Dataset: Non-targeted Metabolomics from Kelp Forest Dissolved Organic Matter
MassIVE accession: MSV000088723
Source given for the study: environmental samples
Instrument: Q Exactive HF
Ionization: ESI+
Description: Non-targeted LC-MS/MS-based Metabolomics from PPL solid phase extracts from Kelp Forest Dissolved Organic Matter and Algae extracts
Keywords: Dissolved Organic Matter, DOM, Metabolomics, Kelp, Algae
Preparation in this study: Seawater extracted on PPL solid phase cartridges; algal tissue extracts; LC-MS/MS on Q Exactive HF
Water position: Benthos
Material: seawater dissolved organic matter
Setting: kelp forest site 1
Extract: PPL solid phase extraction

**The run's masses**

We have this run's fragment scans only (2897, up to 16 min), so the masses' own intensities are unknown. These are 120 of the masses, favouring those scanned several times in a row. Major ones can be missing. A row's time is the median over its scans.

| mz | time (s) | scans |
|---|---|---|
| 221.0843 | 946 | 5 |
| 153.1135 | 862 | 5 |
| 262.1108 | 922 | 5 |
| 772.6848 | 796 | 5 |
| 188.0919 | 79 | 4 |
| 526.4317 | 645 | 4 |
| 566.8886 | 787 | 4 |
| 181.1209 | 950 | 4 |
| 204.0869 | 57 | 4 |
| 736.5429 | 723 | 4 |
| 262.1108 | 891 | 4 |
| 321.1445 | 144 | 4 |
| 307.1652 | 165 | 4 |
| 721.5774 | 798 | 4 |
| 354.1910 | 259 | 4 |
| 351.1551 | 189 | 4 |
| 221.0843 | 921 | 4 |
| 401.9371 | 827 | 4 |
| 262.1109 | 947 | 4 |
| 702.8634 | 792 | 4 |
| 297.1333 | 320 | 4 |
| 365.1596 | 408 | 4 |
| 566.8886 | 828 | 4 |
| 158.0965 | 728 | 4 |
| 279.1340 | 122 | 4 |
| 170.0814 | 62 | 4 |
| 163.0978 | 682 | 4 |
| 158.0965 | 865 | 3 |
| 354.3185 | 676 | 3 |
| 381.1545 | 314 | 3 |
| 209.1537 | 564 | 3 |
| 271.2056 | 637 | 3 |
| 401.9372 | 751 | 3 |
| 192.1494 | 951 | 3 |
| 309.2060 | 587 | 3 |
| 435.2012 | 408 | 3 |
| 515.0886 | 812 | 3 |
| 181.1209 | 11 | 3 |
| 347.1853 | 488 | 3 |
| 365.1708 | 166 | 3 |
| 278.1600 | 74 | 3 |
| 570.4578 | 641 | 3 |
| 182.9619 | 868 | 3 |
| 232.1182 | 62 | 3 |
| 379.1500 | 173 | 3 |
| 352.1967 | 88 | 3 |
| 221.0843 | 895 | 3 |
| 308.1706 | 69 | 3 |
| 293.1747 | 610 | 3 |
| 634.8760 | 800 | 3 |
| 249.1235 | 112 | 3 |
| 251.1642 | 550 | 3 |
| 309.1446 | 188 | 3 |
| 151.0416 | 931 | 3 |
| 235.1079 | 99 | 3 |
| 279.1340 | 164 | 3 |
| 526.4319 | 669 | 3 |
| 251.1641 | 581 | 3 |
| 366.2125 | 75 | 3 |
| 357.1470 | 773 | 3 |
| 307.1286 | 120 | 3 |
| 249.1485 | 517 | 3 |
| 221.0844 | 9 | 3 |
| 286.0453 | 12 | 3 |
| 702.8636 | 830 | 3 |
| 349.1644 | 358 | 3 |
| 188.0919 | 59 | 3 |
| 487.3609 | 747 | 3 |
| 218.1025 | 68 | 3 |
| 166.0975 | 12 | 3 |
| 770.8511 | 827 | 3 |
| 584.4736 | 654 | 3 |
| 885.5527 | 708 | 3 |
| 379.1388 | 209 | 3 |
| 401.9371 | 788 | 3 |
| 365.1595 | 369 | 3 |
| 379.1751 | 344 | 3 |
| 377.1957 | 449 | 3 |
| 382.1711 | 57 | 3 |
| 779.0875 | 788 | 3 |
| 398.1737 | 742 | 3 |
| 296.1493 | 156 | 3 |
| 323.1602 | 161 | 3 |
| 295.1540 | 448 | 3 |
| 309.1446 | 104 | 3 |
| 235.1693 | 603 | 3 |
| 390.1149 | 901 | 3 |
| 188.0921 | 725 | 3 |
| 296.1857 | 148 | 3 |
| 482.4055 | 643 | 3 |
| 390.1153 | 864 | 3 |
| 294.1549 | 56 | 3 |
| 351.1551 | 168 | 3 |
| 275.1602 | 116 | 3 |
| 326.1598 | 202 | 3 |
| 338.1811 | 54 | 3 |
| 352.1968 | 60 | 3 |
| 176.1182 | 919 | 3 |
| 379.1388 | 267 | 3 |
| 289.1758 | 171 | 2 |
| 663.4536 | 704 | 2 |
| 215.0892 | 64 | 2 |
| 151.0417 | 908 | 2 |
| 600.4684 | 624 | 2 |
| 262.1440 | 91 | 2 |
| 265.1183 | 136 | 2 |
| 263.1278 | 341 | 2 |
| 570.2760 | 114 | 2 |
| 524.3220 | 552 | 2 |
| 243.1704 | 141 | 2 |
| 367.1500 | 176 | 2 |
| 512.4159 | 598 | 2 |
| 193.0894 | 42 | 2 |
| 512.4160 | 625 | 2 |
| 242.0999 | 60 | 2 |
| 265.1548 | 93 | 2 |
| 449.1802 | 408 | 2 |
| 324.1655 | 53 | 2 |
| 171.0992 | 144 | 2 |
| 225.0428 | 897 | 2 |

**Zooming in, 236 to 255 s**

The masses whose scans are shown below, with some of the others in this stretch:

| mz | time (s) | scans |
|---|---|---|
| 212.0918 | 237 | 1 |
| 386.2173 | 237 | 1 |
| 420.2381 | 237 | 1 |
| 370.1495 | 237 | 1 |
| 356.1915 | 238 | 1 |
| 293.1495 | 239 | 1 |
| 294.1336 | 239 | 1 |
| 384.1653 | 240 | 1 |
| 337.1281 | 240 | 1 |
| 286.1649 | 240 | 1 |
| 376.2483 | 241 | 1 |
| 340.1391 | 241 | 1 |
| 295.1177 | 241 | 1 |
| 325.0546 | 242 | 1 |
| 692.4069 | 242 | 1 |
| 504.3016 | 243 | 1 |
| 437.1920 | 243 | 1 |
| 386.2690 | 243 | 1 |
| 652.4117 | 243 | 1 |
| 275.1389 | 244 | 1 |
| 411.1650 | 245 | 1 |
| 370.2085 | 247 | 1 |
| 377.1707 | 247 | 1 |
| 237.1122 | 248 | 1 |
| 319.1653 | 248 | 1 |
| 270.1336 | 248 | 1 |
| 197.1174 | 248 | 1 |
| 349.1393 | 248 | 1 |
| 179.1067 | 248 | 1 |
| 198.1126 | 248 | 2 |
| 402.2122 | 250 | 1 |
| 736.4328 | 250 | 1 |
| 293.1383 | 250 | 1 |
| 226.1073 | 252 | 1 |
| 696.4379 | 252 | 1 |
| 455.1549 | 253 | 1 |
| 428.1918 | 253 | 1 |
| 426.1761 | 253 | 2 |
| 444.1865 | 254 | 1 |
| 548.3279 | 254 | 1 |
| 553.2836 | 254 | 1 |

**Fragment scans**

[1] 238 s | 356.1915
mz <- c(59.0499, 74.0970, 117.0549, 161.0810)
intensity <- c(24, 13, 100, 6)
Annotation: Ion C14H30NO9+, likely [M+NH4]+ of C14H26O9; structure open. Confidence 0.77.
Possible structures for C14H26O9 [M+NH4]+ (probability):
  0.23 COC(=O)COCCOCCOCCOCCOCC(=O)OC
  0.03 COCCOCCOCC(=O)OC(=O)COCCOCCOC
  0.74 other
Peaks:
  161.0810 = C7H13O4+
  117.0549 = C5H9O3+
  59.0499 = C3H7O+

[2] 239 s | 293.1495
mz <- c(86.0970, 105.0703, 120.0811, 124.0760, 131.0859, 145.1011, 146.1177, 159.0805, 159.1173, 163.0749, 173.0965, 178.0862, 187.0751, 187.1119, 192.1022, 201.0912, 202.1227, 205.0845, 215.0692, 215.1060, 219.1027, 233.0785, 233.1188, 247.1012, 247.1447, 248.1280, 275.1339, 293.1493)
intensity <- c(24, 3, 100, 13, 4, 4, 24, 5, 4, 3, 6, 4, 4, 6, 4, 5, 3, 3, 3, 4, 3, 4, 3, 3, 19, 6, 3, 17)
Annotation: Best ion formula, uncertain: C15H21N2O4+. This scan alone may not settle the call. Confidence 0.82.
Peaks:
  293.1493 = C15H21N2O4+ (precursor)
  248.1280 = C14H18NO3+ (loss of CH3NO)
  247.1447 = C14H19N2O2+ (loss of CH2O2)
  201.0912 = C13H13O2+ (loss of C2H8N2O2)
  192.1022 = C11H14NO2+
  187.1119 = C13H15O+
  187.0751 = C12H11O2+
  173.0965 = C12H13O+
  159.0805 = C11H11O+
  146.1177 = C7H16NO2+
  145.1011 = C11H13+
  124.0760 = C7H10NO+
  120.0811 = C8H10N+
  86.0970 = C5H12N+

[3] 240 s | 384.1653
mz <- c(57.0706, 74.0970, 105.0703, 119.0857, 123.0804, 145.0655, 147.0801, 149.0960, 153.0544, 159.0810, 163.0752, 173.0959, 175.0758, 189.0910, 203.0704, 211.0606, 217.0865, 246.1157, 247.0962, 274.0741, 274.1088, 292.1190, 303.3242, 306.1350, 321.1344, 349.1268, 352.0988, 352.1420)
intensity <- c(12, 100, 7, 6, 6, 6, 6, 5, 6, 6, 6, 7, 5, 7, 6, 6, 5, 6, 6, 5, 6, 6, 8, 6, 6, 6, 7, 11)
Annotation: Best ion formula, uncertain: C18H26NO8+. Confidence 0.85.
Peaks:
  321.1344 = C17H21O6+ (loss of CH5NO2)
  306.1350 = C16H20NO5+ (loss of C2H6O3)
  292.1190 = C15H18NO5+ (loss of C3H8O3)
  274.1088 = C15H16NO4+
  247.0962 = C14H15O4+
  217.0865 = C13H13O3+
  211.0606 = C10H11O5+
  203.0704 = C12H11O3+
  189.0910 = C12H13O2+
  175.0758 = C11H11O2+
  173.0959 = C12H13O+
  163.0752 = C10H11O2+
  159.0810 = C11H11O+
  153.0544 = C8H9O3+
  149.0960 = C10H13O+
  147.0801 = C10H11O+
  145.0655 = C10H9O+
  123.0804 = C8H11O+
  119.0857 = C9H11+
  105.0703 = C8H9+
  74.0970 = C4H12N+
  57.0706 = C4H9+

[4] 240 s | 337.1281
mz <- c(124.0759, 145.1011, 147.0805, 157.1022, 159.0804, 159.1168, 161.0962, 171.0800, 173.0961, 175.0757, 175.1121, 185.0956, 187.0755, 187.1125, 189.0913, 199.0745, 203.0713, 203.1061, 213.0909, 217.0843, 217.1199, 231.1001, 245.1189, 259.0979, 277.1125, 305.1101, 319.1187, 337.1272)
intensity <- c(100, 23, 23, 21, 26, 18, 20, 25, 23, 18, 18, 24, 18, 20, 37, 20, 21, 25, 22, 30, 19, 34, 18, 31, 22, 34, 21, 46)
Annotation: Ion formula C17H21O7+; adduct and structure open. This scan alone may not settle the call. Confidence 0.97.
Peaks:
  337.1272 = C17H21O7+ (precursor)
  319.1187 = C17H19O6+ (loss of H2O)
  259.0979 = C15H15O4+ (loss of C2H6O3)
  213.0909 = C14H13O2+
  203.1061 = C13H15O2+
  203.0713 = C12H11O3+
  189.0913 = C12H13O2+
  187.1125 = C13H15O+
  187.0755 = C12H11O2+
  185.0956 = C13H13O+
  175.1121 = C12H15O+
  175.0757 = C11H11O2+
  173.0961 = C12H13O+
  171.0800 = C12H11O+
  161.0962 = C11H13O+
  159.1168 = C12H15+
  159.0804 = C11H11O+
  157.1022 = C12H13+
  147.0805 = C10H11O+
  145.1011 = C11H13+

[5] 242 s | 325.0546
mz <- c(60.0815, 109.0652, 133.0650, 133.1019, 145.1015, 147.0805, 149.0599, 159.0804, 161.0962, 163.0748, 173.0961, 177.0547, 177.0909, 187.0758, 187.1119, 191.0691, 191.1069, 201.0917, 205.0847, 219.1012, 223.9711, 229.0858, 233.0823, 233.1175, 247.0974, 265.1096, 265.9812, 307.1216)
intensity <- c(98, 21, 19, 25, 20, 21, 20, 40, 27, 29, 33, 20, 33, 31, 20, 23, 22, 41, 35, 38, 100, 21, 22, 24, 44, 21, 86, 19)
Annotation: Losses from the precursor: C3H9N to 265.9812. Small ions: 109.0652 C7H9O+. Formula: undetermined. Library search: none.

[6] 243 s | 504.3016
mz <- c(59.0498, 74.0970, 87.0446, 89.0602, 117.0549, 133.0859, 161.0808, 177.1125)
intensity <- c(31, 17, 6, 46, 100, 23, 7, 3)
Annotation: [M+NH4]+ of C21H42O12, probably COC(=O)COCCOCCOCCOCCOCCOCCOCCOCCOCCO. Confidence 0.78. Class: Carboxylic acids and derivatives.
Possible structures for C21H42O12 [M+NH4]+ (probability):
  0.78 COC(=O)COCCOCCOCCOCCOCCOCCOCCOCCOCCO
  0.22 other
Peaks:
  161.0808 = C7H13O4+
  133.0859 = C6H13O3+
  117.0549 = C5H9O3+
  89.0602 = C4H9O2+
  87.0446 = C4H7O2+
  59.0498 = C3H7O+

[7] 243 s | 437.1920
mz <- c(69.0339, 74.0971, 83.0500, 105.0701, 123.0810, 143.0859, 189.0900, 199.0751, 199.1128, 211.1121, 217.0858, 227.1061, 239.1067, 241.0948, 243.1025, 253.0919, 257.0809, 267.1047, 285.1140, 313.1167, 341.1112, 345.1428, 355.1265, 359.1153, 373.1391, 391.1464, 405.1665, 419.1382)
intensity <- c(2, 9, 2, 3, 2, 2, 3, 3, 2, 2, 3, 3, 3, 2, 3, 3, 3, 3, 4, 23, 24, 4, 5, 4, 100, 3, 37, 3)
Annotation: Losses from the precursor: CH4O to 405.1665. Tentative formulas, best first: C21H29N2O8+ 0.44. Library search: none.

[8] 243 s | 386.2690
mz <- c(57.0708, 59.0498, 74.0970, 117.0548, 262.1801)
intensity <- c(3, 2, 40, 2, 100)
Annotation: Best ion formula, uncertain: C24H36NO3+. Confidence 0.81.
Peaks:
  262.1801 = C16H24NO2+
  74.0970 = C4H12N+

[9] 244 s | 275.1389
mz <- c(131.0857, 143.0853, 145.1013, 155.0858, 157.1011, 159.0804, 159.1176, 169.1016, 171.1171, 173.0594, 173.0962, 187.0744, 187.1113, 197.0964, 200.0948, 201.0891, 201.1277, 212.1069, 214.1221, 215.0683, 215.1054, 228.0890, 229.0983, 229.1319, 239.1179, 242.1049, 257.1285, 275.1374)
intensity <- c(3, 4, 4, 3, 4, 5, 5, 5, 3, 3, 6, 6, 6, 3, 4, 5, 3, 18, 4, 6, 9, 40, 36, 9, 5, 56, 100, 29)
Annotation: Ion C15H19N2O3+, likely [M+H]+ of C15H18N2O3; structure open. Confidence 0.87.
Peaks:
  275.1374 = C15H19N2O3+ (precursor)
  257.1285 = C15H17N2O2+ (loss of H2O)
  242.1049 = C14H14N2O2+•
  239.1179 = C15H15N2O+ (loss of 2 H2O)
  229.0983 = C13H13N2O2+ (loss of C2H6O)
  228.0890 = C13H12N2O2+•
  212.1069 = C14H14NO+ (loss of CH5NO2)
  187.1113 = C13H15O+ (loss of C2H4N2O2)
  173.0962 = C12H13O+
  169.1016 = C13H13+
  159.1176 = C12H15+
  159.0804 = C11H11O+
  157.1011 = C12H13+

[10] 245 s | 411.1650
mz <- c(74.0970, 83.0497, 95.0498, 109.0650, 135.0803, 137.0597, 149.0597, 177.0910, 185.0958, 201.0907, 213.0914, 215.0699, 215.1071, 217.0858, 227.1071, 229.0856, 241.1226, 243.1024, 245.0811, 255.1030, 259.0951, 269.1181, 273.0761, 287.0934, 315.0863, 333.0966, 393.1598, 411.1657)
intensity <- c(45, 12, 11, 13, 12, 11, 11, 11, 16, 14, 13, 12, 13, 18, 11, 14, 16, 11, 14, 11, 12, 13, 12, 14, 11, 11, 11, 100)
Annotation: Best ion formula, uncertain: C20H27O9+. Confidence 0.82.
Peaks:
  411.1657 = C20H27O9+ (precursor)
  333.0966 = C17H17O7+
  315.0863 = C17H15O6+
  269.1181 = C17H17O3+
  245.0811 = C14H13O4+
  243.1024 = C15H15O3+
  241.1226 = C16H17O2+
  229.0856 = C14H13O3+
  227.1071 = C15H15O2+
  217.0858 = C13H13O3+
  215.1071 = C14H15O2+
  215.0699 = C13H11O3+
  213.0914 = C14H13O2+
  201.0907 = C13H13O2+
  185.0958 = C13H13O+
  177.0910 = C11H13O2+
  149.0597 = C9H9O2+
  137.0597 = C8H9O2+
  135.0803 = C9H11O+
  109.0650 = C7H9O+
  95.0498 = C6H7O+
  83.0497 = C5H7O+

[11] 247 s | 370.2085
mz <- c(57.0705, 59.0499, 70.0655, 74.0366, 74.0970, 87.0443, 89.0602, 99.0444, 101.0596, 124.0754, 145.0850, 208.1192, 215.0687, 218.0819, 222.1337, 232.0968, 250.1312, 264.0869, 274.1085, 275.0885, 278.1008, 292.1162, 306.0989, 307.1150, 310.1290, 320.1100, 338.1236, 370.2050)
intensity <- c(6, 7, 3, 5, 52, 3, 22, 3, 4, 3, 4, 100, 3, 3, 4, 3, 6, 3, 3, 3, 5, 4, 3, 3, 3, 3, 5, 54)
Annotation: Small ions: 89.0602 C4H9O2+, 74.0970 C4H12N+, 57.0705 C4H9+. Possible markers: 89.0602 (polyethylene glycol unit). Formula: undetermined. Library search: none.

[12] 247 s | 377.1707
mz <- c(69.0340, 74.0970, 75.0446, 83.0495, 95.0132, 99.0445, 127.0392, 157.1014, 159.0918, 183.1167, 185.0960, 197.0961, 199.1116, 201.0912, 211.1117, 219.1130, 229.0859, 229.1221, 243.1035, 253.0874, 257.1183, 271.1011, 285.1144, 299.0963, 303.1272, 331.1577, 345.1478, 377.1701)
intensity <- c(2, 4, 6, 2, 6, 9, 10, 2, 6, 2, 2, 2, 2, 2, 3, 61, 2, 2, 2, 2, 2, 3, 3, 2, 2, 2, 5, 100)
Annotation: Tentative formulas, best first: C19H25N2O6+ 0.60. Top candidate: [M+H]+ of C19H24N2O6. Assuming C19H25N2O6+: fragments: 219.1130 C12H15N2O2+, 211.1117 C15H15O+, 159.0918 C10H11N2+, 127.0392 C6H7O3+, 99.0445 C5H7O2+, 95.0132 C5H3O2+, 75.0446 C3H7O2+, 74.0970 C4H12N+. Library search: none.

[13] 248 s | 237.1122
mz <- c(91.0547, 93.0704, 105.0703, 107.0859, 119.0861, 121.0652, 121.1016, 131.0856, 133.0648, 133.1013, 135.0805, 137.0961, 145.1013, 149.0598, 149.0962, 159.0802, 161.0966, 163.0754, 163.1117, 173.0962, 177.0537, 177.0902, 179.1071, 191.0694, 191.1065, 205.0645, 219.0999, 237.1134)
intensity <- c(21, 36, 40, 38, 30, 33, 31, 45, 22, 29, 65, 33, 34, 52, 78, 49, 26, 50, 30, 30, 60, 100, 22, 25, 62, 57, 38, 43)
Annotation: Ion formula C13H17O4+; adduct and structure open. Confidence 1.00.
Peaks:
  237.1134 = C13H17O4+ (precursor)
  191.1065 = C12H15O2+ (loss of CH2O2)
  179.1071 = C11H15O2+ (loss of C2H2O2)
  173.0962 = C12H13O+ (loss of CH2O2 + H2O)
  163.1117 = C11H15O+ (loss of C2H2O3)
  163.0754 = C10H11O2+ (loss of C3H6O2)
  161.0966 = C11H13O+ (loss of C2H4O3)
  159.0802 = C11H11O+ (loss of C2H6O3)
  149.0962 = C10H13O+ (loss of C3H4O3)
  149.0598 = C9H9O2+ (loss of C4H8O2)
  145.1013 = C11H13+ (loss of C2H4O4)
  137.0961 = C9H13O+
  135.0805 = C9H11O+
  133.1013 = C10H13+
  133.0648 = C9H9O+
  131.0856 = C10H11+
  121.1016 = C9H13+
  121.0652 = C8H9O+
  119.0861 = C9H11+
  107.0859 = C8H11+
  105.0703 = C8H9+
  93.0704 = C7H9+
  91.0547 = C7H7+

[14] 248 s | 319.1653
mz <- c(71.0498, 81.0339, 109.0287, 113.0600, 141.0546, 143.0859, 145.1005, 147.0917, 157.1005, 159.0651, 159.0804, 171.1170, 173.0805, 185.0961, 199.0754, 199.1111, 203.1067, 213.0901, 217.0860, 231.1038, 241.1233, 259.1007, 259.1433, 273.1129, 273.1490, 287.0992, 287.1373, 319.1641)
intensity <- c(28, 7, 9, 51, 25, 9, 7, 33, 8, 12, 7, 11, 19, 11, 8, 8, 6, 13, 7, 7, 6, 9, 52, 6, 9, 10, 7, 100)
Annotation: Best ion formula, uncertain: C17H23N2O4+. This scan alone may not settle the call. Confidence 0.83.
Peaks:
  319.1641 = C17H23N2O4+ (precursor)
  273.1129 = C16H17O4+ (loss of CH6N2)
  241.1233 = C16H17O2+ (loss of CH6N2O2)
  231.1038 = C17H13N+•
  217.0860 = C13H13O3+
  203.1067 = C13H15O2+
  199.0754 = C13H11O2+
  185.0961 = C13H13O+
  173.0805 = C8H13O4+
  171.1170 = C13H15+
  159.0804 = C11H11O+
  159.0651 = C7H11O4+
  157.1005 = C12H13+
  147.0917 = C9H11N2+
  145.1005 = C11H13+
  143.0859 = C11H11+
  141.0546 = C7H9O3+
  113.0600 = C6H9O2+
  109.0287 = C6H5O2+
  81.0339 = C5H5O+
  71.0498 = C4H7O+

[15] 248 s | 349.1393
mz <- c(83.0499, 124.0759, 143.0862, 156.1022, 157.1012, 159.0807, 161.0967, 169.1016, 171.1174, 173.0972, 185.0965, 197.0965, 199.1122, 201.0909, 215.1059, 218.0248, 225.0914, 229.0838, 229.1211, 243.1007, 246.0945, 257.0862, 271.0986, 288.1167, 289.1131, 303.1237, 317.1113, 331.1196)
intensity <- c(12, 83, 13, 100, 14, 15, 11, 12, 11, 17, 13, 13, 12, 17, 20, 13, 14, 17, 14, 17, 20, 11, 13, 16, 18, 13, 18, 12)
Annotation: Ion C17H21N2O6+, likely [M+H]+ of C17H20N2O6; structure open. Confidence 0.80.
Peaks:
  225.0914 = C15H13O2+
  201.0909 = C13H13O2+
  199.1122 = C14H15O+
  197.0965 = C14H13O+
  185.0965 = C13H13O+
  173.0972 = C12H13O+
  171.1174 = C13H15+
  169.1016 = C13H13+
  161.0967 = C11H13O+
  159.0807 = C11H11O+
  157.1012 = C12H13+
  156.1022 = C8H14NO2+
  143.0862 = C11H11+
  124.0759 = C7H10NO+
  83.0499 = C5H7O+

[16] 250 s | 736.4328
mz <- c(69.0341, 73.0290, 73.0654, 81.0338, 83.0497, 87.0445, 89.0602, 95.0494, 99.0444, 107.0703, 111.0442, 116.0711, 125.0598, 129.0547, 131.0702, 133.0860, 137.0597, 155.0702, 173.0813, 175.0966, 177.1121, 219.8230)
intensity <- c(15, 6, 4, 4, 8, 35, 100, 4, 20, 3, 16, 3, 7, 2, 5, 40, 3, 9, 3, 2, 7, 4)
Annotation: Ion C32H66NO17+, likely [M+NH4]+ of C32H62O17; structure open. Confidence 0.87.
Possible structures for C32H62O17 [M+NH4]+ (probability):
  0.12 OCCOCCOCCOCCOCCOCCOCCOC1COC2C(OCCOCCOCCOCCOCCOCCO)COC12 (in silico)
  0.88 other
Peaks:
  177.1121 = C8H17O4+
  155.0702 = C8H11O3+
  133.0860 = C6H13O3+
  131.0702 = C6H11O3+
  125.0598 = C7H9O2+
  111.0442 = C6H7O2+
  99.0444 = C5H7O2+
  89.0602 = C4H9O2+
  87.0445 = C4H7O2+
  83.0497 = C5H7O+
  73.0290 = C3H5O2+
  69.0341 = C4H5O+

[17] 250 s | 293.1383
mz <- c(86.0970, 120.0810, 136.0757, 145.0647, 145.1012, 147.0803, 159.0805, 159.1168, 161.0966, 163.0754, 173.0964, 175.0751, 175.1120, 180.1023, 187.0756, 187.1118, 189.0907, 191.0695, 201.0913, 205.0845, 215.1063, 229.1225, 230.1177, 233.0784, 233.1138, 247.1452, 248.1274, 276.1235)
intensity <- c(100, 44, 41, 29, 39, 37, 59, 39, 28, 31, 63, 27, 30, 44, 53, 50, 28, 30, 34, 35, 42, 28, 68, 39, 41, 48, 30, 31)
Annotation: Losses from the precursor: CH2O2 + H2O to 229.1225, C5H8O4 to 161.0966, C6H10O4 to 147.0803. Small ions: 159.1168 C12H15+, 159.0805 C11H11O+, 147.0803 C10H11O+, 145.1012 C11H13+, 145.0647 C10H9O+, 136.0757 C8H10NO+, 120.0810 C8H10N+, 86.0970 C5H12N+. Possible markers: 136.0757 (tyrosine immonium), 120.0810 (phenylalanine immonium), 86.0970 (leucine or isoleucine immonium). Formula: undetermined. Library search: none.

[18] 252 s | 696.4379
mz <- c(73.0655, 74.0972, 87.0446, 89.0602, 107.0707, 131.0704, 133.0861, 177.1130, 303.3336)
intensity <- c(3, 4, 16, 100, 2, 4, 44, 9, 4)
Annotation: [M+NH4]+ of C30H62O16, probably HO-PEG15-OH, OCCOCCOCCOCCOCCOCCOCCOCCOCCOCCOCCOCCOCCOCCOCCO. Confidence 0.89. Class: Organooxygen compounds.
Possible structures for C30H62O16 [M+NH4]+ (probability):
  0.89 HO-PEG15-OH, OCCOCCOCCOCCOCCOCCOCCOCCOCCOCCOCCOCCOCCOCCOCCO
  0.11 other
Peaks:
  177.1130 = C8H17O4+
  133.0861 = C6H13O3+
  89.0602 = C4H9O2+
  87.0446 = C4H7O2+

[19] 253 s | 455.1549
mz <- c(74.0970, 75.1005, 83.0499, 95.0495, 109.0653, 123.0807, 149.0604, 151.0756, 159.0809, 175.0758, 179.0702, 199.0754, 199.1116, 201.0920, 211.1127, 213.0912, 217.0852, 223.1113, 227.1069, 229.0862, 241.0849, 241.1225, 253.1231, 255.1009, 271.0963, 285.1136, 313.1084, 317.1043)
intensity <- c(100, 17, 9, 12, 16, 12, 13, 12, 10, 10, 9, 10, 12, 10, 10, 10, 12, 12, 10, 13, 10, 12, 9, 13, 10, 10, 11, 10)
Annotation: Small ions: 151.0756 C9H11O2+, 123.0807 C8H11O+, 109.0653 C7H9O+, 95.0495 C6H7O+, 74.0970 C4H12N+. Formula: undetermined. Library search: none.

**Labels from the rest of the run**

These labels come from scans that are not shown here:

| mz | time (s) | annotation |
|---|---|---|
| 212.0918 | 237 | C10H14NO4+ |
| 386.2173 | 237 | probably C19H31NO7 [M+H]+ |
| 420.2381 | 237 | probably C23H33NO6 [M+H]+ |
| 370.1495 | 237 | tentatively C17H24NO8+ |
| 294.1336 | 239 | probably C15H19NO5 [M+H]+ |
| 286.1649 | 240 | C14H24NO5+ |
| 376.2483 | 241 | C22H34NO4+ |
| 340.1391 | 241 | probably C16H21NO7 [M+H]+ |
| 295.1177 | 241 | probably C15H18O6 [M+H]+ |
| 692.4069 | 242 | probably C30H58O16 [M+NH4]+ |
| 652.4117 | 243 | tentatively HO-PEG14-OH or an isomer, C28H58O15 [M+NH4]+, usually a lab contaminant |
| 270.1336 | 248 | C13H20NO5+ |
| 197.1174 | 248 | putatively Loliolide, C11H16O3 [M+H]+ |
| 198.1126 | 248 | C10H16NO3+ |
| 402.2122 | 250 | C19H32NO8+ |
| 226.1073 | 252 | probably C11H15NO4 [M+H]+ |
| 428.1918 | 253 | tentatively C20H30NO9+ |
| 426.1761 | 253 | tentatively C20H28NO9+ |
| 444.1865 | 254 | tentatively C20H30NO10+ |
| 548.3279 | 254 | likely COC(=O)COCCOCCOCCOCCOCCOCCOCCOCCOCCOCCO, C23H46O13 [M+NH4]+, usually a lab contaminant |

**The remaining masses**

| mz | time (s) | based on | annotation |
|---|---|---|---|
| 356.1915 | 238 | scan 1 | probably C14H26O9 [M+NH4]+, in a PEG-type series, so probably a contaminant |
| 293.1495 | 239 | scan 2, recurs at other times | tentatively C15H21N2O4+ (perhaps background, or a peak's tail) |
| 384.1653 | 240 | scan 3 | tentatively C18H26NO8+ |
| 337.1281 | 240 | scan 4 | probably C17H21O7+ |
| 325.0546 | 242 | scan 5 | no label |
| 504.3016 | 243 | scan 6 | likely COC(=O)COCCOCCOCCOCCOCCOCCOCCOCCOCCO, C21H42O12 [M+NH4]+, usually a lab contaminant |
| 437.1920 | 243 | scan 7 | no label |
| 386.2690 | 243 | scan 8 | tentatively C24H36NO3+ |
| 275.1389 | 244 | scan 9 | probably C15H18N2O3 [M+H]+ |
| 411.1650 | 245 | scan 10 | tentatively C20H27O9+ |
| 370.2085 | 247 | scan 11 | no label |
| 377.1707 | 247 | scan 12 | no label |
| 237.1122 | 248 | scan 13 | C13H17O4+ |
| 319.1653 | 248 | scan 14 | tentatively C17H23N2O4+ |
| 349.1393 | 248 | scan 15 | probably C17H20N2O6 [M+H]+ |
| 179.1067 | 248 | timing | probably [M+H-H2O]+ of the molecule that gives 197.1174 (putatively Loliolide) |
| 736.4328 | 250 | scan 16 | probably C32H62O17 [M+NH4]+ |
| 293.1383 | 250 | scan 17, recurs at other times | no label (perhaps background, or a peak's tail) |
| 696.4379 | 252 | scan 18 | likely HO-PEG15-OH, C30H62O16 [M+NH4]+, usually a lab contaminant |
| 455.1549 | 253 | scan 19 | no label |
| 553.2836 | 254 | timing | probably [M+Na]+ of the molecule that gives 548.3279 (likely COC(=O)COCCOCCOCCOCCOCCOCCOCCOCCOCCOCCO), usually a lab contaminant |

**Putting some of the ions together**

- At 248 s, 2 masses probably come from one molecule, putatively Loliolide (C11H16O3): 197.1174 [M+H]+ and 179.1067 [M+H-H2O]+.
- At 254 s, 2 masses probably come from one molecule, likely COC(=O)COCCOCCOCCOCCOCCOCCOCCOCCOCCOCCO (C23H46O13), usually a lab contaminant: 548.3279 [M+NH4]+ and 553.2836 [M+Na]+.